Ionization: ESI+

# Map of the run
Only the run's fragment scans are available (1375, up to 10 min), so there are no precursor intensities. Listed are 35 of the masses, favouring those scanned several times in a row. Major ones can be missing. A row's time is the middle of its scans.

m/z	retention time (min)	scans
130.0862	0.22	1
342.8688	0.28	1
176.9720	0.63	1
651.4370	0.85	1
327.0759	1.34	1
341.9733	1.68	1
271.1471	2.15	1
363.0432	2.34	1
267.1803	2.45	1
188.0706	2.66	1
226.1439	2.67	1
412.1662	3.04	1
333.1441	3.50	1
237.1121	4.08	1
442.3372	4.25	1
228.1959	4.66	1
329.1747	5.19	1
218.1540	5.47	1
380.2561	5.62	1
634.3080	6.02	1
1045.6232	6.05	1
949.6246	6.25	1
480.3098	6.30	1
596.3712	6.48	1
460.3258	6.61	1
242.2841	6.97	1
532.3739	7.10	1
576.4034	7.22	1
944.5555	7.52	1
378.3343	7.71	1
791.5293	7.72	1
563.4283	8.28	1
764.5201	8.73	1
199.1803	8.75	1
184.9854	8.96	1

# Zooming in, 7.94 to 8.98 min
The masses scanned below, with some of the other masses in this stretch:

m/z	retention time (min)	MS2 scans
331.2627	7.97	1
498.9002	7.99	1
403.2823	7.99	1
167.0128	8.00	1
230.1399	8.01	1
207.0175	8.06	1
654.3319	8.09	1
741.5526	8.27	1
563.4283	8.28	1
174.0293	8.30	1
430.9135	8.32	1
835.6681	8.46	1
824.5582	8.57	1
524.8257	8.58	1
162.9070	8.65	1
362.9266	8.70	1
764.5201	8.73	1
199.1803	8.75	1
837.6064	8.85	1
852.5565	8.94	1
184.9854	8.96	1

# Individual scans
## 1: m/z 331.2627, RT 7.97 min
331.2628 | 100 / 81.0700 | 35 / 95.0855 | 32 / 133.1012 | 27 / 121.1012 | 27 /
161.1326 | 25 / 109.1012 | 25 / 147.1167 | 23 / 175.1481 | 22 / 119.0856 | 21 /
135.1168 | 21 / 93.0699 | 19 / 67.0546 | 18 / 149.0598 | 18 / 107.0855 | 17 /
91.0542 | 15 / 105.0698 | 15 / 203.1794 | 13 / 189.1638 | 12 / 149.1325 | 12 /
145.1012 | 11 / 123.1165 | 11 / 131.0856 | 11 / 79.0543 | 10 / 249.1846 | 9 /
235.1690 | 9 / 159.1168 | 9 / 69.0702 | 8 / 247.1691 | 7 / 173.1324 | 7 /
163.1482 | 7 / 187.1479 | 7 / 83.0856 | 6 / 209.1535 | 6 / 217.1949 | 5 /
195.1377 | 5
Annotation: Tentatively the lipid FA 22:4;O (C22H36O3, [M+H-H2O]+).
Peak assignments: 67.0546 C5H7+; 69.0702 C5H9+; 79.0543 C6H7+; 81.0700 C6H9+; 83.0856 C6H11+; 91.0542 C7H7+; 93.0699 C7H9+; 95.0855 C7H11+; 105.0698 C8H9+; 107.0855 C8H11+; 109.1012 C8H13+; 119.0856 C9H11+; 121.1012 C9H13+; 123.1165 C9H15+; 131.0856 C10H11+; 133.1012 C10H13+; 135.1168 C10H15+; 145.1012 C11H13+; 147.1167 C11H15+; 149.0598 C9H9O2+; 149.1325 C11H17+; 159.1168 C12H15+; 161.1326 C12H17+; 163.1482 C12H19+; 173.1324 C13H17+; 175.1481 C13H19+; 187.1479 C14H19+; 189.1638 C14H21+; 195.1377 C12H19O2+; 203.1794 C15H23+; 209.1535 C13H21O2+; 217.1949 C16H25+; 235.1690 C15H23O2+ (loss of C7H12); 247.1691 C16H23O2+ (loss of C6H12); 249.1846 C16H25O2+ (loss of C6H10); 331.2628 C22H35O2+ (precursor)

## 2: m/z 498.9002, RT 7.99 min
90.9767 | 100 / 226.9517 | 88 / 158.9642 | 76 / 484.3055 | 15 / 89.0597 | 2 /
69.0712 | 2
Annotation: Reads as salt cluster ion.

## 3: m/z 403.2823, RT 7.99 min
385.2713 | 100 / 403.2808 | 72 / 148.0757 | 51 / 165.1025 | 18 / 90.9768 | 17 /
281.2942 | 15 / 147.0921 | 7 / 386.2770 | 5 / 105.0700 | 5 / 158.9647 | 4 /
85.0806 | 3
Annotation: Tentative composition C23H40NaO4+. A better scan would help confirm this.

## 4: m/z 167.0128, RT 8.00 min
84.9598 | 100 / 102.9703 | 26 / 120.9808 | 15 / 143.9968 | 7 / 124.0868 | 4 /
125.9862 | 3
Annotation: Reads as inorganic or metal-containing ion.

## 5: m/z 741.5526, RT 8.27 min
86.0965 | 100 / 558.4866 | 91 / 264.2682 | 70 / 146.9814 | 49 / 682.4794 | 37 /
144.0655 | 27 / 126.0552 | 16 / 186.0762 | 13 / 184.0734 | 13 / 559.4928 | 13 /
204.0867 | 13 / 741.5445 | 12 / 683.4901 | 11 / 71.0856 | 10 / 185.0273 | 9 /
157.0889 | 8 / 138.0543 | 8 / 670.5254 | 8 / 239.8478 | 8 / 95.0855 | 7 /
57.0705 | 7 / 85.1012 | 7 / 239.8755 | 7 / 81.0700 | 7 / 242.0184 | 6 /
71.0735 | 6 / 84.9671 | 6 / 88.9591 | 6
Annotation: C41H78N2O7P+; most likely C41H77N2O7P as [M+H]+. No structure assigned. A better scan would help confirm this.
Peak assignments: 57.0705 C4H9+; 71.0856 C5H11+; 81.0700 C6H9+; 85.1012 C6H13+; 86.0965 C5H12N+; 95.0855 C7H11+; 126.0552 C6H8NO2+; 138.0543 C7H8NO2+; 144.0655 C6H10NO3+; 184.0734 C5H15NO4P+; 186.0762 C8H12NO4+; 264.2682 C18H34N+; 558.4866 C36H64NO3+; 682.4794 C38H69NO7P+ (loss of C3H9N); 683.4901 C38H70NO7P+•

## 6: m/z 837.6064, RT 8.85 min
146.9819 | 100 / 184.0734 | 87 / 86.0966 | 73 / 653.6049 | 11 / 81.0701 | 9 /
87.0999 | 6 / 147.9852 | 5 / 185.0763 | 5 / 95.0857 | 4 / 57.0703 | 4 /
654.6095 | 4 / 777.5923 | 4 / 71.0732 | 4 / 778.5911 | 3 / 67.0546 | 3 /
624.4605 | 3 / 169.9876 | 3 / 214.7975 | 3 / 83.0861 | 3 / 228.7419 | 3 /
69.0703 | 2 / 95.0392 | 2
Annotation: Tentative composition C47H86N2O8P+. A better scan would help confirm this.
Peak assignments: 81.0701 C6H9+; 86.0966 C5H12N+; 95.0857 C7H11+; 184.0734 C5H15NO4P+

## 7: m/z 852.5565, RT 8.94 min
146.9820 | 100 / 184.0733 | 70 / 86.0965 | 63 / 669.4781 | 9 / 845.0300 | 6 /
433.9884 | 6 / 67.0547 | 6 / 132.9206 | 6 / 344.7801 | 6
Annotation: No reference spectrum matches. No confident formula. Small ions: 86.0965 C5H12N+, 67.0547 C5H7+.

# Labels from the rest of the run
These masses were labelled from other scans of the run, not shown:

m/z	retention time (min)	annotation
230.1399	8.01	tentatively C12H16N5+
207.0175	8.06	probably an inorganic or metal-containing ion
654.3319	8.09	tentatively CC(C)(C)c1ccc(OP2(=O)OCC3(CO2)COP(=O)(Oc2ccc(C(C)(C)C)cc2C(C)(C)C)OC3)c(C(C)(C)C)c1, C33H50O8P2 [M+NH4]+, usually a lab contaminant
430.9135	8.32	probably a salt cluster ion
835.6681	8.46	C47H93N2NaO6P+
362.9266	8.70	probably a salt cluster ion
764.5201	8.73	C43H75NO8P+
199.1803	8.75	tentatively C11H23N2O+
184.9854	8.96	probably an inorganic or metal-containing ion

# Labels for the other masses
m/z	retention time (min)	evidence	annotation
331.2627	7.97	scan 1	tentatively FA 22:4;O, C22H36O3 [M+H-H2O]+
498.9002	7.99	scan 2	probably a salt cluster ion
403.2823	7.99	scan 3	tentatively C23H40NaO4+
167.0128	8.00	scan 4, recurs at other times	probably an inorganic or metal-containing ion (perhaps background, or a peak's tail)
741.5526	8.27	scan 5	probably C41H77N2O7P [M+H]+
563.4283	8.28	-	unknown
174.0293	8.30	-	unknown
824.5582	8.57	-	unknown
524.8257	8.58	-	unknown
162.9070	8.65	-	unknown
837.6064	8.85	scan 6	tentatively C47H86N2O8P+
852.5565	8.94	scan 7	unknown